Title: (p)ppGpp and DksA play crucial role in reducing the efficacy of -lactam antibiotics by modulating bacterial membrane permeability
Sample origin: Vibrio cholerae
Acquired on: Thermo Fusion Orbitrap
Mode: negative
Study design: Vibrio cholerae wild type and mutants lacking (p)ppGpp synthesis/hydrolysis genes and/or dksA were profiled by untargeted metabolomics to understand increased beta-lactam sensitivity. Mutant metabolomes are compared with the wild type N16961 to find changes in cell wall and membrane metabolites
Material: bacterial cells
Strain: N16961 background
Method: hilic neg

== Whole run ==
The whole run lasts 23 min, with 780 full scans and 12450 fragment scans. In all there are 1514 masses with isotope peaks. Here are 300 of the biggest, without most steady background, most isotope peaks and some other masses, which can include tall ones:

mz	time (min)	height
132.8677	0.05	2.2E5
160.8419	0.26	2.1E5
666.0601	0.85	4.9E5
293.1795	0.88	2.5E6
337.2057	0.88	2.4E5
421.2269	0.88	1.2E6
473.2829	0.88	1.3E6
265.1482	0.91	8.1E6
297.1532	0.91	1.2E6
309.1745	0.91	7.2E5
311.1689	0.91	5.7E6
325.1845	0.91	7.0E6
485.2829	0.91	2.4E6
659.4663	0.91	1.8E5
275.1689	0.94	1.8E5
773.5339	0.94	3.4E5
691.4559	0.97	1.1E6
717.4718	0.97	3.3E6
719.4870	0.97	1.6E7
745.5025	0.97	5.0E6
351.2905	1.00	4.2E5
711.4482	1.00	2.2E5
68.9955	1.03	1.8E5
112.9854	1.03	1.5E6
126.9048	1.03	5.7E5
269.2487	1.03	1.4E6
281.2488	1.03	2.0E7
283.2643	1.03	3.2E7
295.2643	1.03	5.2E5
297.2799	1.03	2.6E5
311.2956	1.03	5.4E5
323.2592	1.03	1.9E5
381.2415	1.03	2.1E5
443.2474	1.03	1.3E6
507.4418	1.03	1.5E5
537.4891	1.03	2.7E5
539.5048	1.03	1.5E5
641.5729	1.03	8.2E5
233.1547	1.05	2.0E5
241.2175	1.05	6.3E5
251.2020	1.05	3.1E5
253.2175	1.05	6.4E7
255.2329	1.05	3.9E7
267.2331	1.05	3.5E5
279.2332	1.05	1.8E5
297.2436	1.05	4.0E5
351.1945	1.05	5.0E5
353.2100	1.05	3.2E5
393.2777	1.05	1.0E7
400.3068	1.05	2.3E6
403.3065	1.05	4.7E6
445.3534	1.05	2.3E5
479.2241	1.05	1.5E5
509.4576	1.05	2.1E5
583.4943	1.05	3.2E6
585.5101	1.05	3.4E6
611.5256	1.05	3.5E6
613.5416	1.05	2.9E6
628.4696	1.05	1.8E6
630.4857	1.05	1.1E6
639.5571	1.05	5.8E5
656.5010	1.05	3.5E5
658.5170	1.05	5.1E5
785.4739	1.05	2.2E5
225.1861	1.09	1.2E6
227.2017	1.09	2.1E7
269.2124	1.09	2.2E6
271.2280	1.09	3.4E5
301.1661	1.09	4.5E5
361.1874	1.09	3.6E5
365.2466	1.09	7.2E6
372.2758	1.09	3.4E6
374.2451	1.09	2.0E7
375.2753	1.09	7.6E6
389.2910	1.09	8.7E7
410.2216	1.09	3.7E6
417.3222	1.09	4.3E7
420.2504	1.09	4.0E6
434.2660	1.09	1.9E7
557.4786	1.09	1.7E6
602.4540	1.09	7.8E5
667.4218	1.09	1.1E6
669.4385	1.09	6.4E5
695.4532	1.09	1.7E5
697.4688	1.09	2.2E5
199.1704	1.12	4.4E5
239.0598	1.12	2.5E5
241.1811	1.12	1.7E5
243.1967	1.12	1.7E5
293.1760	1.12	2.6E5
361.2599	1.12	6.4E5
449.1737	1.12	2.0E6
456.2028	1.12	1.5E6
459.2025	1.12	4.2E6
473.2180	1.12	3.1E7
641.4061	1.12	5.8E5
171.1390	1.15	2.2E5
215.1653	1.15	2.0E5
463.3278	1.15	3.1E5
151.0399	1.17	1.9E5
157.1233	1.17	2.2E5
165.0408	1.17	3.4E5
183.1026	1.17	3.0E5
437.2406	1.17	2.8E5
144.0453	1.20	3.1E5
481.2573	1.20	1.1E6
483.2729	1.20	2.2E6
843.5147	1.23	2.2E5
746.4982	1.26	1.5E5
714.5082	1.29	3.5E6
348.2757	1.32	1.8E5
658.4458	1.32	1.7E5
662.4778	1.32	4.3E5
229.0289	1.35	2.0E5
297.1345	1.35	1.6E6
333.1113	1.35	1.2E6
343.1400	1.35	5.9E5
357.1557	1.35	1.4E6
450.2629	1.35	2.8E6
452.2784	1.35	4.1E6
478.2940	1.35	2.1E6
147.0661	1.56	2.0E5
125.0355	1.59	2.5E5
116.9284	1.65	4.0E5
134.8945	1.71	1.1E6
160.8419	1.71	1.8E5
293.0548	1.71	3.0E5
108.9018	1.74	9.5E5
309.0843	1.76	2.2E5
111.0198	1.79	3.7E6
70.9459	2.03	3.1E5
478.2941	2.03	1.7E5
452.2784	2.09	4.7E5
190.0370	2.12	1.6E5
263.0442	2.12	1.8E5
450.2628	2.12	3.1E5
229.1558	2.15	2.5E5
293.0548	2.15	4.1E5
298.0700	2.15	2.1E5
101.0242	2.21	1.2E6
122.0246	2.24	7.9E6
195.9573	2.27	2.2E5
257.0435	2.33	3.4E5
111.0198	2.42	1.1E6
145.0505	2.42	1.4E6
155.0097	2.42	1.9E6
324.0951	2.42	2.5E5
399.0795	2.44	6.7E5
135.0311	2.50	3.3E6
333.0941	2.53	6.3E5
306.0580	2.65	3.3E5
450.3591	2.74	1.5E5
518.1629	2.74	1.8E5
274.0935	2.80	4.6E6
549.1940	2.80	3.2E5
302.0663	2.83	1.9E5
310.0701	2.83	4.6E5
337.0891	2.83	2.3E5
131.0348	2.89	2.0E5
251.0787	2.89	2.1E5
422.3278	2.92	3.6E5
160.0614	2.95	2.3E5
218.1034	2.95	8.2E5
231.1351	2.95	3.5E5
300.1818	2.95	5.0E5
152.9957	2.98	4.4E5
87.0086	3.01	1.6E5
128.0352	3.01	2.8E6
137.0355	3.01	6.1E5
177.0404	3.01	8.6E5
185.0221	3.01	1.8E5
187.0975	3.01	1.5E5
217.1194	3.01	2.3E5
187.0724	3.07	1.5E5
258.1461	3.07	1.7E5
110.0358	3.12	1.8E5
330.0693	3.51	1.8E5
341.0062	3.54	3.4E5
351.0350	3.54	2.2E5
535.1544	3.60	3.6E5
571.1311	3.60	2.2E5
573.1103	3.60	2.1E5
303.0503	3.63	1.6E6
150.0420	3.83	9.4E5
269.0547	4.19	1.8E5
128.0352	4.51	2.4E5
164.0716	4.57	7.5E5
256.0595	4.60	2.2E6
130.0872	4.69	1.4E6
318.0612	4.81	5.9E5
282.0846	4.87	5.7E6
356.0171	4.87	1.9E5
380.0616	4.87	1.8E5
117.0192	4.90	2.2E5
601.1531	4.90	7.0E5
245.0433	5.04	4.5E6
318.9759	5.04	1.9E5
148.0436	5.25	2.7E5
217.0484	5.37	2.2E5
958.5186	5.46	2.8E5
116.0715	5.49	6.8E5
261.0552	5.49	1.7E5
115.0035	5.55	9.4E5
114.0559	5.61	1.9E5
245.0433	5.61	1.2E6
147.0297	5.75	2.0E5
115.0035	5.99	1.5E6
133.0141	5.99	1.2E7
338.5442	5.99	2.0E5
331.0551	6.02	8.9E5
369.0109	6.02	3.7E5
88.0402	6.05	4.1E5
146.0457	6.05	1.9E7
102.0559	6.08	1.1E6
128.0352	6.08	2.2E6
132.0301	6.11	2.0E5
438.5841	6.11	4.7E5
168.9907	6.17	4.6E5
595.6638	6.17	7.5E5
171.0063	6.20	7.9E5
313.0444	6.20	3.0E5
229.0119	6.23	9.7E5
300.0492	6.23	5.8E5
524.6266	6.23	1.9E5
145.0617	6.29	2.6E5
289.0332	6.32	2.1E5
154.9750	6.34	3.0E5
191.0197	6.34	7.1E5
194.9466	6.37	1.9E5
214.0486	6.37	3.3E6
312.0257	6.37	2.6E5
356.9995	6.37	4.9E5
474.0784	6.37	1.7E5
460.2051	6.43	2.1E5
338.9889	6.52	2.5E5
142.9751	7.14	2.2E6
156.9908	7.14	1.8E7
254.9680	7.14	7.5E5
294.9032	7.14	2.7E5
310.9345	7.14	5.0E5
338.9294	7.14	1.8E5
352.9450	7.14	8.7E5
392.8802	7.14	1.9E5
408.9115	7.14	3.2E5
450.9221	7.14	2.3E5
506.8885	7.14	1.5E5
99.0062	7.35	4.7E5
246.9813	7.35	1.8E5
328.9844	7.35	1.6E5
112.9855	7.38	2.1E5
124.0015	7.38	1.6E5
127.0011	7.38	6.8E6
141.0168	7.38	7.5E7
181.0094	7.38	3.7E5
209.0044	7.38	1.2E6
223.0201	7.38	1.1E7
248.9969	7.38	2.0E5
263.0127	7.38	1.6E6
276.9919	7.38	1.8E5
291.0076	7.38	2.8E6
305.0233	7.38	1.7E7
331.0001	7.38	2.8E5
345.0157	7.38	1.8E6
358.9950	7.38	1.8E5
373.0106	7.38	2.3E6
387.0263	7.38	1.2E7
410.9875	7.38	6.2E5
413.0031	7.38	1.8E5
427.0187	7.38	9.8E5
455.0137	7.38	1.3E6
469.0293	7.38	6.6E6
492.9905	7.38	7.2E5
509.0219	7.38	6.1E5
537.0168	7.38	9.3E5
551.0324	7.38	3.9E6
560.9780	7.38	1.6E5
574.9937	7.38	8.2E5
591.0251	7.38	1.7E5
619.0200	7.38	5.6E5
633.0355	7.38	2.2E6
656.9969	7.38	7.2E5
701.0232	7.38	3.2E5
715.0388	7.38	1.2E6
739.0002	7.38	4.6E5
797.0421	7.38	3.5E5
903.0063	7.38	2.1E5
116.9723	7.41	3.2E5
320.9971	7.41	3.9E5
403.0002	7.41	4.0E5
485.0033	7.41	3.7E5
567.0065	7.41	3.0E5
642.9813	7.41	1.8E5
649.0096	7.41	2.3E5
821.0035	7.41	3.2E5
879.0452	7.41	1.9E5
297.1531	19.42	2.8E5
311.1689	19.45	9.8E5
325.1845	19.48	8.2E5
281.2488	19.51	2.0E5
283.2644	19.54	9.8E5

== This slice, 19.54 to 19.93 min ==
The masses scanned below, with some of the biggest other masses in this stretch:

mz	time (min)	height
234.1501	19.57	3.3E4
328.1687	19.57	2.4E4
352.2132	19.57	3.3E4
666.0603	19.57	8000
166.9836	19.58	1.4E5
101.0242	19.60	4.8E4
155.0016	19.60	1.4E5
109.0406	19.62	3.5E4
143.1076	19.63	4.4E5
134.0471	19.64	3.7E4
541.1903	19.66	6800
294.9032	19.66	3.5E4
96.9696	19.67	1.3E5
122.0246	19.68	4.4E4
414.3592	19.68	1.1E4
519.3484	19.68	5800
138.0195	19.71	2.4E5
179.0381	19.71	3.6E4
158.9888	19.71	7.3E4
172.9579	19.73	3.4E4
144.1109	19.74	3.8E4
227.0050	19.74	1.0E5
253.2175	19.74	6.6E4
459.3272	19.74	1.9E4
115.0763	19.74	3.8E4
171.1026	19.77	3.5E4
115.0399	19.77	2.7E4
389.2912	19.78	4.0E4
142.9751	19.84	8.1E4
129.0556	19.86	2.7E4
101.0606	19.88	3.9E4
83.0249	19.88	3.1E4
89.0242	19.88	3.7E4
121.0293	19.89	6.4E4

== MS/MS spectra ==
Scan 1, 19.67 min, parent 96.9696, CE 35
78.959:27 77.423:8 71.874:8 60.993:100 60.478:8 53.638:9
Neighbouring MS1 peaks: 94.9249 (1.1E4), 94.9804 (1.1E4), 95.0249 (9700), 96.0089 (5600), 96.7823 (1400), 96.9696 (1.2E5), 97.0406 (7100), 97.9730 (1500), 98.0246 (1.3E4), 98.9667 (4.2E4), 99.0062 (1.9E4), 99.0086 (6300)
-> Likely formula CH3ClO3 ([M-H]-, ion CH2ClO3-). A better scan would help confirm this. Confidence 0.70.
Candidates, with the chance of each: chloromethanetriol, OC(O)(O)Cl as [M-H]-: 21%; Carbonic acid, O=C(O)O as [M+Cl]-: 13%; not listed: 66%
Peak formulas, by exact mass: 60.993 CHO3-; 78.959 CClO2-

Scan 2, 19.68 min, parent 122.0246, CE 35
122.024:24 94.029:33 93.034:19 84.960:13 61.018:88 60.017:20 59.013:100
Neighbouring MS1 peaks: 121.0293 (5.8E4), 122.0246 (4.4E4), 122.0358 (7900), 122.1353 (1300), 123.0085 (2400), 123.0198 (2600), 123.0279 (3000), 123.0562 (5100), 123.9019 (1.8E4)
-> Best ion formula, uncertain: C6H4NO2-.

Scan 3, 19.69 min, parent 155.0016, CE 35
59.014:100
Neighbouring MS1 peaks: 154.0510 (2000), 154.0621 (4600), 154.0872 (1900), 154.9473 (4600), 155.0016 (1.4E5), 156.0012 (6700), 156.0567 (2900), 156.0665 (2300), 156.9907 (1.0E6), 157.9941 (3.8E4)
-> Best ion formula, uncertain: C3H7O5S-. The call may need more than this one scan. Confidence 0.83.
Candidates for C3H8O5S [M-H]-, with the chance of each: LLQ, O=S(=O)(O)CC(O)CO: 45%; 2,2-dihydroxypropane-1-sulfonic acid, CC(O)(O)CS(=O)(=O)O: 3%; not listed: 52%
Peak formulas, by exact mass: 59.014 C2H3O2-

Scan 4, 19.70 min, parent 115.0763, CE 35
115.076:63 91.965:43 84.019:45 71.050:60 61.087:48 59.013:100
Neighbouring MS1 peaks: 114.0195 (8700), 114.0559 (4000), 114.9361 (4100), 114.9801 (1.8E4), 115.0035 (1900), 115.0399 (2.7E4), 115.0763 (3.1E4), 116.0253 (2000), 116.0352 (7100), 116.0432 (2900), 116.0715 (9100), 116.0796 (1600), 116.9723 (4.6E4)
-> Ion formula C6H11O2-; adduct and structure open. Confidence 1.00.
Peak formulas, by exact mass: 59.013 C2H3O2-; 71.050 C4H7O-; 115.076 C6H11O2- precursor

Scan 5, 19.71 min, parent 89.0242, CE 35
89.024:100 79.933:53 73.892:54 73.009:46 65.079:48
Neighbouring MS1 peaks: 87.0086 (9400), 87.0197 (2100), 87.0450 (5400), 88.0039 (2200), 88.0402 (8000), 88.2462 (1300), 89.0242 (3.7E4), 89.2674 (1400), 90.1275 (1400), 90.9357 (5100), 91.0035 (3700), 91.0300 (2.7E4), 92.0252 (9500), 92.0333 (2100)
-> Best ion formula, uncertain: C3H5O3-. Possibly formed in the source. Much of the strong signal is not assigned to this ion.

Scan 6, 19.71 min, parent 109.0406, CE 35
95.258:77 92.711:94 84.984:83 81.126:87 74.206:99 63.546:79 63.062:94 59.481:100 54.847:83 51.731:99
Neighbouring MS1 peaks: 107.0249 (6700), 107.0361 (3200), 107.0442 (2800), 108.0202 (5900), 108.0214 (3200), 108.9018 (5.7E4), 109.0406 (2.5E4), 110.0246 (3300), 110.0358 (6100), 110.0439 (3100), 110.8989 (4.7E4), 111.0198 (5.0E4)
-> Best ion formula, uncertain: C5H5N2O-. A better scan would help confirm this. Much of the strong signal is not assigned to this ion. The spectrum may be mixed.

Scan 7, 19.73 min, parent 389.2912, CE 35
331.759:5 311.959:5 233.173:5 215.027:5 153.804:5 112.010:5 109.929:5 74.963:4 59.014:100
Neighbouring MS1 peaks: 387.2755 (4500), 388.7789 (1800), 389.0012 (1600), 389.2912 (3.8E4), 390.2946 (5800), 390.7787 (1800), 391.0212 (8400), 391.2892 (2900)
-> Best ion formula, uncertain: C21H41O6-. Confidence 0.73.
Peak formulas, by exact mass: 59.014 C2H3O2-

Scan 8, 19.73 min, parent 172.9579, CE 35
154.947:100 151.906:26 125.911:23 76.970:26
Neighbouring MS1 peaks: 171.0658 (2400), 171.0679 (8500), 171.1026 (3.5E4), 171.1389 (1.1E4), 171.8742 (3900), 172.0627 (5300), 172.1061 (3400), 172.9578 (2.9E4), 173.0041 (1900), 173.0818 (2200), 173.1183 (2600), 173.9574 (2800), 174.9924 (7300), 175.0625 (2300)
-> Likely inorganic or metal-containing ion. Confidence 0.65.

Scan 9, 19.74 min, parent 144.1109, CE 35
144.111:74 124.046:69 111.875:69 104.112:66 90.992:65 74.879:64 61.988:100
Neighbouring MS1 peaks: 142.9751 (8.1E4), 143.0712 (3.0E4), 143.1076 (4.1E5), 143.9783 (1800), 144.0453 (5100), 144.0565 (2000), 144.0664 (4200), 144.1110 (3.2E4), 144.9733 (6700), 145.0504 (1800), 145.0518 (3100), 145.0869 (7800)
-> Best ion formula, uncertain: C8H15O2-. The selected precursor is its M+1 isotope peak.

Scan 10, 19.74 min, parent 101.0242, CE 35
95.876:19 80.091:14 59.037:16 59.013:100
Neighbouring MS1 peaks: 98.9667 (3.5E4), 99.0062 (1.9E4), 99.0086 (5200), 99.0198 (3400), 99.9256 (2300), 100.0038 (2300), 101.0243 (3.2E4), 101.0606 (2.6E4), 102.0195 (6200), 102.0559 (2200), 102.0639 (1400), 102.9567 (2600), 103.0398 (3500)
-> Best ion formula, uncertain: C4H5O3-. Confidence 0.89.
Peak formulas, by exact mass: 59.013 C2H3O2-

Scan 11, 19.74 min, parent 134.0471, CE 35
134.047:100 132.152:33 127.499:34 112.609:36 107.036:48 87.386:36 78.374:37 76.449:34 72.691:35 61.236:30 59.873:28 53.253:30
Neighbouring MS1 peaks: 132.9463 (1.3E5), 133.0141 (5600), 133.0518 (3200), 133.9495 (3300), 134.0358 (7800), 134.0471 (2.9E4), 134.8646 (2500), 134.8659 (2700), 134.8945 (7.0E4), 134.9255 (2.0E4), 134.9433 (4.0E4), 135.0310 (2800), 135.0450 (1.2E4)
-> Ion formula C5H4N5-; adduct and structure open. A better scan would help confirm this. Much of the strong signal is not assigned to this ion.

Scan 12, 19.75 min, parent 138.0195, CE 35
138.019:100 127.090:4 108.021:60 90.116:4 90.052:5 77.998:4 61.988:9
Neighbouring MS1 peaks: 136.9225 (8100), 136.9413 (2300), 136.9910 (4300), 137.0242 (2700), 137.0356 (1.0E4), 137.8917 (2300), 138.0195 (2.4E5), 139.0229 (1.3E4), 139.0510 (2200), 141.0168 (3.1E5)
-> Ion formula C6H4NO3-; adduct and structure open.

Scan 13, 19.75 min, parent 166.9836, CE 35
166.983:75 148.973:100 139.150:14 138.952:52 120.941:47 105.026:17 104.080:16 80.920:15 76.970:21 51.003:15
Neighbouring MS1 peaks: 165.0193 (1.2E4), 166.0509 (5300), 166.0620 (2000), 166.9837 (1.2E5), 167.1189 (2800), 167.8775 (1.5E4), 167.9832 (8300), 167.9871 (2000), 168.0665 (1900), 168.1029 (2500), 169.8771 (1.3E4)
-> Likely inorganic or metal-containing ion. Confidence 0.80.

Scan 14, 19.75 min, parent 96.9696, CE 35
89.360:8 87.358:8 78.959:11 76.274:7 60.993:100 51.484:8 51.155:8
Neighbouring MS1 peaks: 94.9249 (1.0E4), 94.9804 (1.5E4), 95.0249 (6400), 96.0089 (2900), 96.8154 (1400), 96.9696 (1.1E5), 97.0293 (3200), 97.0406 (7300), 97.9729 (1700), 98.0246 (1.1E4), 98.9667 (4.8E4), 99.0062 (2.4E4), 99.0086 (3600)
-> Best ion formula, uncertain: CH2ClO3-. A better scan would help confirm this. Confidence 0.86.
Candidates, with the chance of each: chloromethanetriol, OC(O)(O)Cl as [M-H]-: 21%; Carbonic acid, O=C(O)O as [M+Cl]-: 12%; not listed: 67%
Peak formulas, by exact mass: 60.993 CHO3-; 78.959 CClO2-

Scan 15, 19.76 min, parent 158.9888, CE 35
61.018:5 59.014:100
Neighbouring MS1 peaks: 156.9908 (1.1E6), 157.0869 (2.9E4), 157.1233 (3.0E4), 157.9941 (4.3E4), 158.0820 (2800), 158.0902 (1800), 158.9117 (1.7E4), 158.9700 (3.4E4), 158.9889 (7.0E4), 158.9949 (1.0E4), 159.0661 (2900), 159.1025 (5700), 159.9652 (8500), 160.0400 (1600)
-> Ranked ion formulas (unconfirmed): C3H8ClO3S- 0.10. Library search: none. The spectrum may be mixed.

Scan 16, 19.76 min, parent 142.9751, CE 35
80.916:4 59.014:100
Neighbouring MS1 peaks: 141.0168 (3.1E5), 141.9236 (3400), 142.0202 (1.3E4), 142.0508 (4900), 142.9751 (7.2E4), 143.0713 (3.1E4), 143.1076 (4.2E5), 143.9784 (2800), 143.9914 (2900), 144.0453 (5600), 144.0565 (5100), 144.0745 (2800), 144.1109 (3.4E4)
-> Best ion formula, uncertain: C2H4ClO5-. This ion alone may not settle the call. Confidence 0.83. The spectrum may be mixed.

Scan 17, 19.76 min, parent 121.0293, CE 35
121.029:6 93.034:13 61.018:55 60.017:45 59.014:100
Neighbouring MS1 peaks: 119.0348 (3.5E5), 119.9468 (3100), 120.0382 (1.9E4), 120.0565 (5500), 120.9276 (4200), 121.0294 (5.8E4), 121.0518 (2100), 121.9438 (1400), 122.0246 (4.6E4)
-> Likely formula C7H6O2 ([M-H]-, ion C7H5O2-).

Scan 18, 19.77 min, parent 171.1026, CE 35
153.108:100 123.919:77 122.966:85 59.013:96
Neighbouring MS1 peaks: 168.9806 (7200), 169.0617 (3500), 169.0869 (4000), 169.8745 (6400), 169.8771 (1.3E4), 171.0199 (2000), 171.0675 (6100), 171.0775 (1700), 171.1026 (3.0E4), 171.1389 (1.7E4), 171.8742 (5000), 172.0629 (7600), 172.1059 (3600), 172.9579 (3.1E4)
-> Ion formula C9H15O3-; adduct and structure open. Much of the strong signal is not assigned to this ion.

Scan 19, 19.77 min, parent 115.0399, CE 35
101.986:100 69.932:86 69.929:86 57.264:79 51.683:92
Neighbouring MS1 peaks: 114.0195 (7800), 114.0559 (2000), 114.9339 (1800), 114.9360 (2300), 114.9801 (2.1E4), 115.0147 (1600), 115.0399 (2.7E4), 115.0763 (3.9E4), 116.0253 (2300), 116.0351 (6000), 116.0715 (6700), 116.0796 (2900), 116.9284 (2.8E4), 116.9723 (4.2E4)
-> Best ion formula, uncertain: C5H7O3-. A better scan would help confirm this. Much of the strong signal is not assigned to this ion. The spectrum may be mixed.

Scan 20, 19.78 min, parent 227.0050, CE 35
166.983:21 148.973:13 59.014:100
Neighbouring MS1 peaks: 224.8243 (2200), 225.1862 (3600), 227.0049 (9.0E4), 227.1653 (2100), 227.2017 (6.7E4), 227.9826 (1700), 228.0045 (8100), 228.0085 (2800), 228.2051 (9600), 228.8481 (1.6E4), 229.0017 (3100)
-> Losses from the precursor: C2H4O2 to 166.983. Ranked ion formulas (unconfirmed): C8H8N2O2PS- 0.09. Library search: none.

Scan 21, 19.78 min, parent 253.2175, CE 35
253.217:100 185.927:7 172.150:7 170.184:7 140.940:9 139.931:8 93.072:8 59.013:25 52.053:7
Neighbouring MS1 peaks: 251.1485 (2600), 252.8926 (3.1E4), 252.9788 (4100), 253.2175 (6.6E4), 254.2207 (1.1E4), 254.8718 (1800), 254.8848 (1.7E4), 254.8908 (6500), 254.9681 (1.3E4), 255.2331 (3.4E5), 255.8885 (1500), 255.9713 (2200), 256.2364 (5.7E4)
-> Ion formula C16H29O2-; adduct and structure open.

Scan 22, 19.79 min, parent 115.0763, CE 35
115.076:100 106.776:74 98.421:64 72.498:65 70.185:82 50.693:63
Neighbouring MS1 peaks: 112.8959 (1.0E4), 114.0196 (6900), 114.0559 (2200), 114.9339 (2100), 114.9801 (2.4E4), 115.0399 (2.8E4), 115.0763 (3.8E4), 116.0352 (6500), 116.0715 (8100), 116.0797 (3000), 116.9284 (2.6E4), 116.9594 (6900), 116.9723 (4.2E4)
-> Ion formula C6H11O2-; adduct and structure open. A better scan would help confirm this. Much of the strong signal is not assigned to this ion. The spectrum may be mixed.

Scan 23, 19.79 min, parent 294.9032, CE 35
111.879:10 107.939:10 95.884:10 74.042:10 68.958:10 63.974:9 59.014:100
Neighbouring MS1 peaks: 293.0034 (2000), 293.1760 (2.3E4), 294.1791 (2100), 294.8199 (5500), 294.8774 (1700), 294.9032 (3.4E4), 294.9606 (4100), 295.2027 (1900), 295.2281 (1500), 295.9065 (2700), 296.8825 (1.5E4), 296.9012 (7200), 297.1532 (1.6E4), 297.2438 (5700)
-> Reads as salt cluster ion (C4H6O8ClK2-). A better scan would help confirm this. Confidence 0.94.

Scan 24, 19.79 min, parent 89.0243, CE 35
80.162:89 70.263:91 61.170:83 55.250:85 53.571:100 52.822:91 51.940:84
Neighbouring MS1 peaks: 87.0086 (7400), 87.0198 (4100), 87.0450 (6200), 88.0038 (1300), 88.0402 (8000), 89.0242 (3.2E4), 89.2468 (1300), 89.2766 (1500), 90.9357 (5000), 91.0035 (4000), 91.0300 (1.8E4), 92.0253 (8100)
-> Best ion formula, uncertain: C3H5O3-. Possibly formed in the source. Much of the strong signal is not assigned to this ion.

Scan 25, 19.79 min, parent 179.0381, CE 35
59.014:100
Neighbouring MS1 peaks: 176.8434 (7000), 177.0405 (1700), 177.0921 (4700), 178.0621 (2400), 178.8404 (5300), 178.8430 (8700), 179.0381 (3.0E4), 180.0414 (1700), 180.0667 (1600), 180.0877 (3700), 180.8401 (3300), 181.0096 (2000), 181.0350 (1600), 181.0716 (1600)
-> Likely formula C6H12O4S ([M-H]-, ion C6H11O4S-). Confidence 0.85.
Peak formulas, by exact mass: 59.014 C2H3O2-

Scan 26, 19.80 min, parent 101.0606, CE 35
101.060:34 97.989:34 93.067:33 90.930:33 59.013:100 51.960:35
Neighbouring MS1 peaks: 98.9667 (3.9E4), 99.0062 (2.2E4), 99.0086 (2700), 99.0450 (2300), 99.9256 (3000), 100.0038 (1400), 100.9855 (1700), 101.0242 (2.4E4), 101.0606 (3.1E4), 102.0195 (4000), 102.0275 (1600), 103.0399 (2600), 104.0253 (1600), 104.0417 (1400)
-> Best ion formula, uncertain: C5H9O2-. Much of the strong signal is not assigned to this ion.

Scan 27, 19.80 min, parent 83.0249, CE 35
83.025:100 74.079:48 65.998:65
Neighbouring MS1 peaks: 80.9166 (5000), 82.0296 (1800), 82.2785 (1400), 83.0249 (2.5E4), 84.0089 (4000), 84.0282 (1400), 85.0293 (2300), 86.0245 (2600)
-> Best ion formula, uncertain: C3H3N2O-. A better scan would help confirm this. Confidence 0.88.
Candidates for C3H4N2O [M-H]-, with the chance of each: Cyanoacetamide, N#CCC(N)=O: 20%; not listed: 80%
Peak formulas, by exact mass: 65.998 C3NO-; 83.025 C3H3N2O- precursor

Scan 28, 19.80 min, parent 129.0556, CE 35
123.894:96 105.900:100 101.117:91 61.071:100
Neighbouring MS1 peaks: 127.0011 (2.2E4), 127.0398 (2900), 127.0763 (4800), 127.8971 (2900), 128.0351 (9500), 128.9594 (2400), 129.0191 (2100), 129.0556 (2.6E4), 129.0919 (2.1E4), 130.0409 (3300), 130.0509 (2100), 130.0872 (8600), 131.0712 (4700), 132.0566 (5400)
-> Best ion formula, uncertain: C6H9O3-. Much of the strong signal is not assigned to this ion.

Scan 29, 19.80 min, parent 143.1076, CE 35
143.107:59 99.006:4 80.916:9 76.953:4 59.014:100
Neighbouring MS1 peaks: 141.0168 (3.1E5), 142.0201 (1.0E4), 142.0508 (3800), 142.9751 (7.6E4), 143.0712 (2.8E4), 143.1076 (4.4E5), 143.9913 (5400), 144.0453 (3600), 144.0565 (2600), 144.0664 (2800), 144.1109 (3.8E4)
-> Likely formula C8H16O2 ([M-H]-, ion C8H15O2-). Confidence 0.79.
Candidates for C8H16O2 [M-H]-, with the chance of each: octanoate, CCCCCCCC(=O)O: 33%; Hexyl acetate, CCCCCCOC(C)=O: 4%; not listed: 63%
Peak formulas, by exact mass: 59.014 C2H3O2-; 143.107 C8H15O2- precursor

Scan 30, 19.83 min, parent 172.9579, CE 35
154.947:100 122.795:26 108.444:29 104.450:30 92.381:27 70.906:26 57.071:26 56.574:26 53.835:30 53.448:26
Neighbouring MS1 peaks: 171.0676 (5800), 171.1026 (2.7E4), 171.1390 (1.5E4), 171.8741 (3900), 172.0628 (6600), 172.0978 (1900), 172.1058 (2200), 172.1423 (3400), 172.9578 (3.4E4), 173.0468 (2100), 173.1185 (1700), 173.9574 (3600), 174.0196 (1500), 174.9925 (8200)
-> Likely inorganic or metal-containing ion. A better scan would help confirm this. Confidence 0.78.

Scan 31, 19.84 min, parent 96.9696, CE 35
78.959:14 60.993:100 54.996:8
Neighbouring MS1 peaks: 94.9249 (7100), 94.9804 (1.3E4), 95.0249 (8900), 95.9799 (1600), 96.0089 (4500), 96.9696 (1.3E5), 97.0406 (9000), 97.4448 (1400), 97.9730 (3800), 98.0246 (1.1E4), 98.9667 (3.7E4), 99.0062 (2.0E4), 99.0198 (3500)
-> Best ion formula, uncertain: CH2ClO3-. A better scan would help confirm this. Confidence 0.88.
Candidates, with the chance of each: chloromethanetriol, OC(O)(O)Cl as [M-H]-: 21%; Carbonic acid, O=C(O)O as [M+Cl]-: 12%; not listed: 67%
Peak formulas, by exact mass: 60.993 CHO3-; 78.959 CClO2-

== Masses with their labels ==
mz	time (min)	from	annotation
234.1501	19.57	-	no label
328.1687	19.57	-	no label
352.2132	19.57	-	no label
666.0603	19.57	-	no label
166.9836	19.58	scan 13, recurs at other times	probably an inorganic or metal-containing ion (perhaps background, or a peak's tail)
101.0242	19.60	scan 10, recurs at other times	tentatively C4H5O3- (perhaps background, or a peak's tail)
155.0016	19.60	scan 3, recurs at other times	tentatively C3H7O5S- (perhaps background, or a peak's tail)
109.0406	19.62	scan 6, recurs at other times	tentatively C5H5N2O- (the spectrum may be mixed) (perhaps background, or a peak's tail)
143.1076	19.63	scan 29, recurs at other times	probably C8H16O2 [M-H]- (perhaps background, or a peak's tail)
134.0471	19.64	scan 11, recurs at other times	probably C5H4N5- (the spectrum may be mixed) (perhaps background, or a peak's tail)
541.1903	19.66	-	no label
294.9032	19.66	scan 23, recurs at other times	probably a salt cluster ion (perhaps background, or a peak's tail)
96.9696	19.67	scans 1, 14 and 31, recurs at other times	probably CH3ClO3 [M-H]- (perhaps background, or a peak's tail)
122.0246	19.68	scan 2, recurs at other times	tentatively C6H4NO2- (perhaps background, or a peak's tail)
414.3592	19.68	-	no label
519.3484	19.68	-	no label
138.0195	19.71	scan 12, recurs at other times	probably C6H4NO3- (perhaps background, or a peak's tail)
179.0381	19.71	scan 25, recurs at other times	probably C6H12O4S [M-H]- (perhaps background, or a peak's tail)
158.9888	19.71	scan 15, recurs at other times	no label (perhaps background, or a peak's tail)
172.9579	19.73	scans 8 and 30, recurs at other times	probably an inorganic or metal-containing ion (perhaps background, or a peak's tail)
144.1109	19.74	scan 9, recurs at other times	perhaps an isotope peak of C8H15O2- (perhaps background, or a peak's tail)
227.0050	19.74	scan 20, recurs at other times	no label (perhaps background, or a peak's tail)
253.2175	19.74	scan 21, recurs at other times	probably C16H29O2- (perhaps background, or a peak's tail)
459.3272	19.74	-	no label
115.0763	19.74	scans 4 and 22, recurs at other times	C6H11O2- (perhaps background, or a peak's tail)
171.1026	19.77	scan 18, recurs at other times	probably C9H15O3- (the spectrum may be mixed) (perhaps background, or a peak's tail)
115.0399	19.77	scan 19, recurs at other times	tentatively C5H7O3- (the spectrum may be mixed) (perhaps background, or a peak's tail)
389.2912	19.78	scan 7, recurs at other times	tentatively C21H41O6- (perhaps background, or a peak's tail)
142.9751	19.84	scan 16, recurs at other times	tentatively C2H4ClO5- (the spectrum may be mixed) (perhaps background, or a peak's tail)
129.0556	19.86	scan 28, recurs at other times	tentatively C6H9O3- (the spectrum may be mixed) (perhaps background, or a peak's tail)
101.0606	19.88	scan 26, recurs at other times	tentatively C5H9O2- (the spectrum may be mixed) (perhaps background, or a peak's tail)
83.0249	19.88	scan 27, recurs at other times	tentatively C3H3N2O- (perhaps background, or a peak's tail)
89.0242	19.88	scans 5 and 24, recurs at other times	tentatively C3H5O3- (the spectrum may be mixed) (perhaps background, or a peak's tail)
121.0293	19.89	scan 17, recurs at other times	probably C7H6O2 [M-H]- (perhaps background, or a peak's tail)